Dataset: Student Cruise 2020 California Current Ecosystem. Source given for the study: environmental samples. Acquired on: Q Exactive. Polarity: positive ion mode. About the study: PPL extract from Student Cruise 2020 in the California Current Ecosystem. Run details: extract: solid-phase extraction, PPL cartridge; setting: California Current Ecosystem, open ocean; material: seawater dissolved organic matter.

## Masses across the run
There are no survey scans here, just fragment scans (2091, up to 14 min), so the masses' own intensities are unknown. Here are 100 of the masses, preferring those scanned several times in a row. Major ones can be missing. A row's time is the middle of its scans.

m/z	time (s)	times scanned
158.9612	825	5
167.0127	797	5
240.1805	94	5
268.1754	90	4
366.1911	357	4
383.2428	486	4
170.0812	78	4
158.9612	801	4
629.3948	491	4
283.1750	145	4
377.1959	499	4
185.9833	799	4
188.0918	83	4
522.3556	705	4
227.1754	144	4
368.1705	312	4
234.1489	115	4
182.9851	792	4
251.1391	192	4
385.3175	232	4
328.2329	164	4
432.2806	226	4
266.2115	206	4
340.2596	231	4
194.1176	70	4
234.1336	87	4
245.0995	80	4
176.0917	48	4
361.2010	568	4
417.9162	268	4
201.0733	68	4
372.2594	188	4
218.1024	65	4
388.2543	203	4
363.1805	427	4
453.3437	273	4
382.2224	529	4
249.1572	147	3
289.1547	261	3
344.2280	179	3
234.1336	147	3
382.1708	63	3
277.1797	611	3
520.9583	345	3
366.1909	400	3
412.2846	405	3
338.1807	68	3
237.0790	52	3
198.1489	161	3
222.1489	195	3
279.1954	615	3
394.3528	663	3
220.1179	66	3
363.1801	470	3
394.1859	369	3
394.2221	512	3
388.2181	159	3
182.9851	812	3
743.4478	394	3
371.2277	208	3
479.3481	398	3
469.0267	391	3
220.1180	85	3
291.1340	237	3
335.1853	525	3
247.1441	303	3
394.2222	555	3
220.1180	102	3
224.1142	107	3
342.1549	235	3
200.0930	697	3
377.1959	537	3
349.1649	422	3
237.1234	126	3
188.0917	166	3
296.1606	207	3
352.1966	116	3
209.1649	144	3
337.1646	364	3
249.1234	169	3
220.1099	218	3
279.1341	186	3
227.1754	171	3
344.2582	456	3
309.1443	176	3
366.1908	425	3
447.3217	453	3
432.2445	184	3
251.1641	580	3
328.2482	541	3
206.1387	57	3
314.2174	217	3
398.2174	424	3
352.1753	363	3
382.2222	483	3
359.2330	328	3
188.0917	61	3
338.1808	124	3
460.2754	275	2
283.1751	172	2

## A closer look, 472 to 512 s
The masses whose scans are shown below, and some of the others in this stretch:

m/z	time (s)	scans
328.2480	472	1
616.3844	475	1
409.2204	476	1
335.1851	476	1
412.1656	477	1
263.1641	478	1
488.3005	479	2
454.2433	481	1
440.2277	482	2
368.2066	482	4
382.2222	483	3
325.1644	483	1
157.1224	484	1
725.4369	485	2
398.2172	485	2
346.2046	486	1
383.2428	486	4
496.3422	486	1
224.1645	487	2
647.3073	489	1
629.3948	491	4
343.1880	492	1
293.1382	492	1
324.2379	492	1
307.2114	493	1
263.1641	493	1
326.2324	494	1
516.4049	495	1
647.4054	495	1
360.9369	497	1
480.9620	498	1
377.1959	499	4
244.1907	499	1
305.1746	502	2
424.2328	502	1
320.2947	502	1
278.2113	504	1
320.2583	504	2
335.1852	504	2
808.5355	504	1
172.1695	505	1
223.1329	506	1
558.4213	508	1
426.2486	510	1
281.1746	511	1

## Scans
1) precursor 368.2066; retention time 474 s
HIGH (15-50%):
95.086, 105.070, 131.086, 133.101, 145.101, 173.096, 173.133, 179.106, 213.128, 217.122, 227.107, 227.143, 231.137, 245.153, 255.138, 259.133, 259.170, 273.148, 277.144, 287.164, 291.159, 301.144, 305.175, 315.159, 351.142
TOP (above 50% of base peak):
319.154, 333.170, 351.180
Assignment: C19H30NO6+; most likely C19H26O6 as [M+NH4]+. No structure assigned.
Peak assignments:
95.086 C7H11+
105.070 C8H9+
131.086 C10H11+
145.101 C11H13+
173.096 C12H13O+
173.133 C13H17+
179.106 C11H15O2+
217.122 C14H17O2+
227.143 C16H19O+
259.133 C16H19O3+
259.170 C17H23O2+
273.148 C17H21O3+
277.144 C16H21O4+ (C3H9NO2 lost)
287.164 C18H23O3+
291.159 C17H23O4+ (C2H7NO2 lost)
301.144 C18H21O4+
305.175 C18H25O4+ (CH5NO2 lost)
315.159 C19H23O4+ (2 H2O + NH3 lost)
319.154 C18H23O5+
333.170 C19H25O5+ (H2O + NH3 lost)
351.180 C19H27O6+ (NH3 lost)

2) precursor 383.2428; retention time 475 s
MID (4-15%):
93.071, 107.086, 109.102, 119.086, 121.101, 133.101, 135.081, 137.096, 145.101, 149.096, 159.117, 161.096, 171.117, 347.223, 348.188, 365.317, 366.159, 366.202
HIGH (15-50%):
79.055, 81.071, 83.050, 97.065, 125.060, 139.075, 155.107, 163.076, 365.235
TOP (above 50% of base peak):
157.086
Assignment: Composition C21H35O6+; not identified further.
Peak assignments:
79.055 C6H7+
81.071 C6H9+
83.050 C5H7O+
93.071 C7H9+
97.065 C6H9O+
107.086 C8H11+
109.102 C8H13+
119.086 C9H11+
121.101 C9H13+
125.060 C7H9O2+
135.081 C9H11O+
137.096 C9H13O+
139.075 C8H11O2+
145.101 C11H13+
149.096 C10H13O+
155.107 C9H15O2+
157.086 C8H13O3+
159.117 C12H15+
161.096 C11H13O+
163.076 C10H11O2+
171.117 C13H15+
347.223 C21H31O4+ (2 H2O lost)

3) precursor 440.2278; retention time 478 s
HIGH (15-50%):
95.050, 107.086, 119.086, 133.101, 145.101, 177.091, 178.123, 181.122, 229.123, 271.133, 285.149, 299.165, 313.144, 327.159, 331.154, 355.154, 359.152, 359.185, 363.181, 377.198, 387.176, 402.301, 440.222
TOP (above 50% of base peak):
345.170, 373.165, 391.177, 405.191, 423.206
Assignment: Composition C22H34NO8+; not identified further.
Peak assignments:
95.050 C6H7O+
107.086 C8H11+
119.086 C9H11+
145.101 C11H13+
177.091 C11H13O2+
178.123 C11H16NO+
181.122 C11H17O2+
229.123 C15H17O2+
299.165 C19H23O3+
313.144 C19H21O4+
331.154 C19H23O5+
345.170 C20H25O5+
363.181 C20H27O6+ (C2H7NO2 lost)
373.165 C21H25O6+
377.198 C21H29O6+ (CH5NO2 lost)
391.177 C21H27O7+
405.191 C22H29O7+ (H2O + NH3 lost)

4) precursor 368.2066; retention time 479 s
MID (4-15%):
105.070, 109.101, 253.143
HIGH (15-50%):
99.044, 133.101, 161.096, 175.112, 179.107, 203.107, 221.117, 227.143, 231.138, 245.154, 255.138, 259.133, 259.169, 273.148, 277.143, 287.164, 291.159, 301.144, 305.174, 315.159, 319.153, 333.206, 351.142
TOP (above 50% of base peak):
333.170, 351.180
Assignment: C19H30NO6+; most likely C19H26O6 as [M+NH4]+. No structure assigned.
Peak assignments:
99.044 C5H7O2+
105.070 C8H9+
109.101 C8H13+
161.096 C11H13O+
175.112 C12H15O+
179.107 C11H15O2+
203.107 C13H15O2+
221.117 C13H17O3+
227.143 C16H19O+
231.138 C15H19O2+
245.154 C16H21O2+
255.138 C17H19O2+
259.133 C16H19O3+
277.143 C16H21O4+ (C3H9NO2 lost)
287.164 C18H23O3+
301.144 C18H21O4+
333.170 C19H25O5+ (H2O + NH3 lost)
351.180 C19H27O6+ (NH3 lost)

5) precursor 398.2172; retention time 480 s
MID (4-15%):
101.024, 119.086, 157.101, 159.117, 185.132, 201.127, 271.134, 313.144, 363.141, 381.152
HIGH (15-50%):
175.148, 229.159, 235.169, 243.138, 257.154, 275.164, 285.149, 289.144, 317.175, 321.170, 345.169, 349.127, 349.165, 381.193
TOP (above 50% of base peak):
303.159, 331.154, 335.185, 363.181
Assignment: C20H32NO7+; most likely C20H28O7 as [M+NH4]+. No structure assigned.
Peak assignments:
101.024 C4H5O3+
119.086 C9H11+
157.101 C12H13+
159.117 C12H15+
175.148 C13H19+
185.132 C14H17+
201.127 C14H17O+
229.159 C16H21O+
257.154 C17H21O2+
271.134 C17H19O3+
275.164 C17H23O3+
285.149 C18H21O3+
289.144 C17H21O4+
313.144 C19H21O4+
317.175 C19H25O4+
321.170 C18H25O5+ (C2H7NO2 lost)
335.185 C19H27O5+ (CH5NO2 lost)
349.165 C19H25O6+
363.181 C20H27O6+ (H2O + NH3 lost)
381.193 C20H29O7+ (NH3 lost)

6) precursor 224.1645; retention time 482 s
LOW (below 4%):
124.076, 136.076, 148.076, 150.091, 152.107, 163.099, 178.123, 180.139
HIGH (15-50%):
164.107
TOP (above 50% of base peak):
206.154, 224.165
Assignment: C13H22NO2+; most likely C13H21NO2 as [M+H]+. No structure assigned.
Peak assignments:
150.091 C9H12NO+ (C4H10O lost)
152.107 C9H14NO+ (C4H8O lost)
164.107 C10H14NO+ (C3H8O lost)
178.123 C11H16NO+ (C2H6O lost)
206.154 C13H20NO+ (H2O lost)
224.165 precursor

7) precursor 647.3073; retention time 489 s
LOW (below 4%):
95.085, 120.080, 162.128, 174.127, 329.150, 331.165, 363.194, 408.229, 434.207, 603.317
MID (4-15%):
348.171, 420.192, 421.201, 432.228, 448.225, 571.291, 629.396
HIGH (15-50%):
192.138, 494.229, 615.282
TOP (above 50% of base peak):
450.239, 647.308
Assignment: C35H43N4O8+; most likely C35H42N4O8 as [M+H]+. No structure assigned.
Peak assignments:
192.138 C12H18NO+
348.171 C21H22N3O2+
420.192 C24H26N3O4+
432.228 C26H30N3O3+
448.225 C26H30N3O4+
450.239 C26H32N3O4+
494.229 C27H32N3O6+
615.282 C34H39N4O7+ (CH4O lost)
647.308 precursor

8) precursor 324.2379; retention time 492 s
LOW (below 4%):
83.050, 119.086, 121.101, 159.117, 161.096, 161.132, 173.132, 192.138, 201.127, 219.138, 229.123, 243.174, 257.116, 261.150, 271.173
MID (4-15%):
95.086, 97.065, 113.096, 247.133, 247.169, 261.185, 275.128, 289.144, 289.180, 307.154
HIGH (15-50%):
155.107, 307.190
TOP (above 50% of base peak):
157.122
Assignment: Tentatively 2-[2-[2-(2-hydroxyethoxy)ethoxy]ethoxy]ethyl heptanoate, CCCCCCC(=O)OCCOCCOCCOCCO or a related isomer (C15H30O6, [M+NH4]+).
Peak assignments:
95.086 C7H11+
97.065 C6H9O+
113.096 C7H13O+
155.107 C9H15O2+
157.122 C9H17O2+
Ranked candidates for C15H30O6 [M+NH4]+:
2-[2-[2-(2-hydroxyethoxy)ethoxy]ethoxy]ethyl heptanoate, CCCCCCC(=O)OCCOCCOCCOCCO 41%
not listed 59%

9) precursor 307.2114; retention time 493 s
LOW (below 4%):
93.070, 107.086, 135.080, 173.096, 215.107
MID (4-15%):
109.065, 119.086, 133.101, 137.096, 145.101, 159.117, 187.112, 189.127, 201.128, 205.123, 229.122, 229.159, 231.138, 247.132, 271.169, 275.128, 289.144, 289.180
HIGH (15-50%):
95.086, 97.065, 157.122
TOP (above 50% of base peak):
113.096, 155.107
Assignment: Comes out with scan 8, and the two masses fit one molecule, C15H30O6, as [M+NH4]+ there and [M+H]+ here. The ion is then C15H31O6+.
Peak assignments:
95.086 C7H11+
97.065 C6H9O+
109.065 C7H9O+
113.096 C7H13O+
119.086 C9H11+
137.096 C9H13O+
145.101 C11H13+
155.107 C9H15O2+
157.122 C9H17O2+
159.117 C12H15+
189.127 C13H17O+
205.123 C13H17O2+
Ranked candidates for C15H30O6 [M+H]+:
2-[2-[2-(2-hydroxyethoxy)ethoxy]ethoxy]ethyl heptanoate, CCCCCCC(=O)OCCOCCOCCOCCO 44%
not listed 56%

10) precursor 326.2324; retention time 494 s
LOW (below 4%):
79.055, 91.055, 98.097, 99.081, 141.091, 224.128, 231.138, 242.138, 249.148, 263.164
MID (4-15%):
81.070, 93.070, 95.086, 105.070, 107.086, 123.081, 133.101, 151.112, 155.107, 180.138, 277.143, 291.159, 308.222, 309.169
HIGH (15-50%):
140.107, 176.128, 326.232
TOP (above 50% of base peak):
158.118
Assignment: Composition C18H32NO4+; not identified further.
Peak assignments:
81.070 C6H9+
93.070 C7H9+
95.086 C7H11+
105.070 C8H9+
107.086 C8H11+
123.081 C8H11O+
140.107 C8H14NO+
151.112 C10H15O+
155.107 C9H15O2+
158.118 C8H16NO2+
176.128 C8H18NO3+
180.138 C11H18NO+
308.222 C18H30NO3+ (H2O lost)
326.232 precursor

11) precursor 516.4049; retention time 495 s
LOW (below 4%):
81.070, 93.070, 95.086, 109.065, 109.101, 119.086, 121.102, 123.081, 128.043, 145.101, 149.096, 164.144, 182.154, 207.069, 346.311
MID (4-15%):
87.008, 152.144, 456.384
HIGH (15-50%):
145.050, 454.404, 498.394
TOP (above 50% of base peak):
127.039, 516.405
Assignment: Level 4: C32H54NO4+.
Peak assignments:
87.008 C3H3O3+
127.039 C6H7O3+
145.050 C6H9O4+
152.144 C10H18N+
454.404 C31H52NO+ (CH2O3 lost)
456.384 C30H50NO2+ (C2H4O2 lost)
498.394 C32H52NO3+ (H2O lost)
516.405 precursor

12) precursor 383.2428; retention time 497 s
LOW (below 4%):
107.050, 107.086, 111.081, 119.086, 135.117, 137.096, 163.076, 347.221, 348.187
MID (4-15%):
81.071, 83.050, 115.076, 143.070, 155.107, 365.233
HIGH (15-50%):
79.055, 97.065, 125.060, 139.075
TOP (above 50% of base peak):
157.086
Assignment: Composition C21H35O6+; not identified further.
Peak assignments:
79.055 C6H7+
81.071 C6H9+
83.050 C5H7O+
97.065 C6H9O+
115.076 C6H11O2+
125.060 C7H9O2+
139.075 C8H11O2+
143.070 C7H11O3+
155.107 C9H15O2+
157.086 C8H13O3+
365.233 C21H33O5+ (H2O lost)

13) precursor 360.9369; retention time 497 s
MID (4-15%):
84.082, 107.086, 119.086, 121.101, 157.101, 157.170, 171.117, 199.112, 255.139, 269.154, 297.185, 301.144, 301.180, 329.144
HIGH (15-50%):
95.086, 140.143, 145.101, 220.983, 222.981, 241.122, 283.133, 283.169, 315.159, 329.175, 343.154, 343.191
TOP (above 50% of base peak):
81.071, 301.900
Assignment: Small ions: 157.170 C9H21N2+, 145.101 C11H13+, 140.143 C9H18N+, 121.101 C9H13+, 119.086 C9H11+, 107.086 C8H11+, 95.086 C7H11+, 84.082 C5H10N+, 81.071 C6H9+. No formula scored well. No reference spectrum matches.

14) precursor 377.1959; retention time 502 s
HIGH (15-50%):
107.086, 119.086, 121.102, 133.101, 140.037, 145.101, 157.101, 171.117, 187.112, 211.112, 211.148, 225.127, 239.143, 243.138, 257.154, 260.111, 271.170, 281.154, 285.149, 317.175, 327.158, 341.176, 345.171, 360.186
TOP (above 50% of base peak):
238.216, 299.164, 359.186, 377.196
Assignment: C21H29O6+; most likely C21H28O6 as [M+H]+. No structure assigned.
Peak assignments:
107.086 C8H11+
119.086 C9H11+
121.102 C9H13+
145.101 C11H13+
157.101 C12H13+
171.117 C13H15+
187.112 C13H15O+
211.112 C15H15O+
211.148 C16H19+
225.127 C16H17O+
239.143 C17H19O+
257.154 C17H21O2+
271.170 C18H23O2+
281.154 C19H21O2+
285.149 C18H21O3+ (C3H8O3 lost)
299.164 C19H23O3+ (C2H6O3 lost)
317.175 C19H25O4+ (C2H4O2 lost)
341.176 C21H25O4+ (2 H2O lost)
345.171 C20H25O5+ (CH4O lost)
359.186 C21H27O5+ (H2O lost)
377.196 precursor
Ranked candidates for C21H28O6 [M+H]+:
picrasin B, COC1=C(C)C2CC(=O)OC3CC4C(C)CC(O)C(=O)C4(C)C(C1=O)C32C 12%
12alpha-Hydroxy-13,18-dehydroparain, C=C1C(O)C(O)C2C3(C)C(=O)C(OC)=CC(C)C3CC3OC(=O)CC1C32C 4%
not listed 84%

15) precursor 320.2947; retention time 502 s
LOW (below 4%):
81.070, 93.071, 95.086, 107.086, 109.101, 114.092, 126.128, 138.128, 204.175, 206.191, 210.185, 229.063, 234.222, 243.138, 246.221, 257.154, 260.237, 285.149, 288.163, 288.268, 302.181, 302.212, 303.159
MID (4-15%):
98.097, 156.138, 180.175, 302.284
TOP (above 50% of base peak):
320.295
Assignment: Composition C21H38NO+; not identified further.
Peak assignments:
81.070 C6H9+
93.071 C7H9+
95.086 C7H11+
98.097 C6H12N+
107.086 C8H11+
109.101 C8H13+
114.092 C6H12NO+
126.128 C8H16N+
138.128 C9H16N+
156.138 C9H18NO+
180.175 C12H22N+
204.175 C14H22N+
206.191 C14H24N+
210.185 C13H24NO+
234.222 C16H28N+ (C5H10O lost)
260.237 C18H30N+ (C3H8O lost)
288.268 C20H34N+ (CH4O lost)
302.284 C21H36N+ (H2O lost)
320.295 precursor

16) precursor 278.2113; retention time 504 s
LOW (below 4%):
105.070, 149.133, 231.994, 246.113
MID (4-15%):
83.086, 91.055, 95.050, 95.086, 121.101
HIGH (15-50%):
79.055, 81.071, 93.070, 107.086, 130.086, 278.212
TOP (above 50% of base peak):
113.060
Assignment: Composition C17H28NO2+; not identified further.
Peak assignments:
79.055 C6H7+
81.071 C6H9+
83.086 C6H11+
91.055 C7H7+
93.070 C7H9+
95.050 C6H7O+
95.086 C7H11+
107.086 C8H11+
113.060 C6H9O2+
121.101 C9H13+
130.086 C6H12NO2+
278.212 precursor

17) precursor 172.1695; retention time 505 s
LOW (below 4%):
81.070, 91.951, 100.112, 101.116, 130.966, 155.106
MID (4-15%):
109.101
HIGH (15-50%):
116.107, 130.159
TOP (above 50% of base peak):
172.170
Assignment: C10H22NO+; most likely C10H21NO as [M+H]+. No structure assigned.
Peak assignments:
100.112 C6H14N+ (C4H8O lost)
109.101 C8H13+
116.107 C6H14NO+ (C4H8 lost)
130.159 C8H20N+ (C2H2O lost)
172.170 precursor
Ranked candidates for C10H21NO [M+H]+:
N,N-Dibutylacetamide, CCCCN(CCCC)C(C)=O 14%
not listed 86%

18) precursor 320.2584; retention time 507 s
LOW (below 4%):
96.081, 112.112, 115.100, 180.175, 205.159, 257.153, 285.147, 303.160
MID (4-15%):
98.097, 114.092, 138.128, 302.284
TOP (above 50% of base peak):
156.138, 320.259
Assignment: C20H34NO2+; most likely C20H33NO2 as [M+H]+. No structure assigned.
Peak assignments:
96.081 C6H10N+
98.097 C6H12N+
114.092 C6H12NO+
138.128 C9H16N+
156.138 C9H18NO+
320.259 precursor

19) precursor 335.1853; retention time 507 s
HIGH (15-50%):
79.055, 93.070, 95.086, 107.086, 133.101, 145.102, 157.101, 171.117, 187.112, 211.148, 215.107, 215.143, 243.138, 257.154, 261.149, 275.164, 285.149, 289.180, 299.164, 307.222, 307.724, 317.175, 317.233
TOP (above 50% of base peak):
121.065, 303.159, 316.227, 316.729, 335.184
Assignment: Losses from the precursor: H2O to 317.175, CH4O to 303.159, 2 H2O to 299.164, CH2O2 to 289.180. Small ions: 171.117 C13H15+, 157.101 C12H13+, 145.102 C11H13+, 121.065 C8H9O+, 107.086 C8H11+, 95.086 C7H11+, 93.070 C7H9+, 79.055 C6H7+. No formula scored well. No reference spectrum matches.

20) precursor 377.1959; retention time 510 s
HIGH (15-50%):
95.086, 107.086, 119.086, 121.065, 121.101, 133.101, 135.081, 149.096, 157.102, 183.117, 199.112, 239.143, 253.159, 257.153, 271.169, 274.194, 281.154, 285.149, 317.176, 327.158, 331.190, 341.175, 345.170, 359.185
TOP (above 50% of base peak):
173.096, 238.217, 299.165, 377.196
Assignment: C21H29O6+; most likely C21H28O6 as [M+H]+. No structure assigned. Class: Prenol lipids.
Peak assignments:
95.086 C7H11+
107.086 C8H11+
119.086 C9H11+
121.065 C8H9O+
121.101 C9H13+
135.081 C9H11O+
149.096 C10H13O+
157.102 C12H13+
173.096 C12H13O+
183.117 C14H15+
199.112 C14H15O+
239.143 C17H19O+
253.159 C18H21O+
271.169 C18H23O2+
274.194 C18H26O2+•
281.154 C19H21O2+
285.149 C18H21O3+ (C3H8O3 lost)
299.165 C19H23O3+ (C2H6O3 lost)
317.176 C19H25O4+ (C2H4O2 lost)
331.190 C20H27O4+ (CH2O2 lost)
341.175 C21H25O4+ (2 H2O lost)
345.170 C20H25O5+ (CH4O lost)
359.185 C21H27O5+ (H2O lost)
377.196 precursor

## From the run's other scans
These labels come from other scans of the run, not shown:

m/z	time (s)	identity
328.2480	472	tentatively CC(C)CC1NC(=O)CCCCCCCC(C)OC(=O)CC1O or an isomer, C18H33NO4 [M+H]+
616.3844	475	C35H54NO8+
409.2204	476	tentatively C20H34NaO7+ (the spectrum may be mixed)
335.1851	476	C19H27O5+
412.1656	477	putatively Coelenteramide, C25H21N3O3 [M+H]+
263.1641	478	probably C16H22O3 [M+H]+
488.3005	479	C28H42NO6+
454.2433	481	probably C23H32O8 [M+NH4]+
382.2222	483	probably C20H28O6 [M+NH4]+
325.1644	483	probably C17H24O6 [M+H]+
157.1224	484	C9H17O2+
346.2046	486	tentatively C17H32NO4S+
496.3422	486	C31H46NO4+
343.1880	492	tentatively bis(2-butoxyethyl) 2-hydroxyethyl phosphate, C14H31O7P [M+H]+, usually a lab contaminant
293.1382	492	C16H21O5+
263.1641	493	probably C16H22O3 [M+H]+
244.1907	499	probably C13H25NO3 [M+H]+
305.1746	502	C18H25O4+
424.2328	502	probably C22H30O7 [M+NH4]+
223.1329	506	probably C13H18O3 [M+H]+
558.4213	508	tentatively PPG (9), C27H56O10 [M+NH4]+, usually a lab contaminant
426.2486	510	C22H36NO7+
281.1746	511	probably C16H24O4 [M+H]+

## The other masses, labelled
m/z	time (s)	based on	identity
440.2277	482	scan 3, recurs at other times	C22H34NO8+ (perhaps background, or a peak's tail)
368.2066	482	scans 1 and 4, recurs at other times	probably C19H26O6 [M+NH4]+ (perhaps background, or a peak's tail)
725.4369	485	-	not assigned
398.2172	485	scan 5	probably C20H28O7 [M+NH4]+
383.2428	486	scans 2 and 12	C21H35O6+
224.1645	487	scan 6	probably C13H21NO2 [M+H]+
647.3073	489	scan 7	probably C35H42N4O8 [M+H]+
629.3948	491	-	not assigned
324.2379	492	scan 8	tentatively 2-[2-[2-(2-hydroxyethoxy)ethoxy]ethoxy]ethyl heptanoate or an isomer, C15H30O6 [M+NH4]+, usually a lab contaminant
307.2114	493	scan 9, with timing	probably [M+H]+ of the molecule that gives 324.2379 (C15H30O6), usually a lab contaminant
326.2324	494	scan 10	C18H32NO4+
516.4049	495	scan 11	C32H54NO4+
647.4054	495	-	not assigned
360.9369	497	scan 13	not assigned
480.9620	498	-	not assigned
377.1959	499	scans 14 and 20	probably C21H28O6 [M+H]+
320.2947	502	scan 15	C21H38NO+
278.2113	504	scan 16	C17H28NO2+
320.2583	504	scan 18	probably C20H33NO2 [M+H]+
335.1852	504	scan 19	not assigned
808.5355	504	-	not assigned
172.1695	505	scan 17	probably C10H21NO [M+H]+

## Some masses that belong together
- At 492 s, 2 masses probably come from one molecule, tentatively 2-[2-[2-(2-hydroxyethoxy)ethoxy]ethoxy]ethyl heptanoate or an isomer (C15H30O6), usually a lab contaminant: 324.2379 [M+NH4]+ and 307.2114 [M+H]+.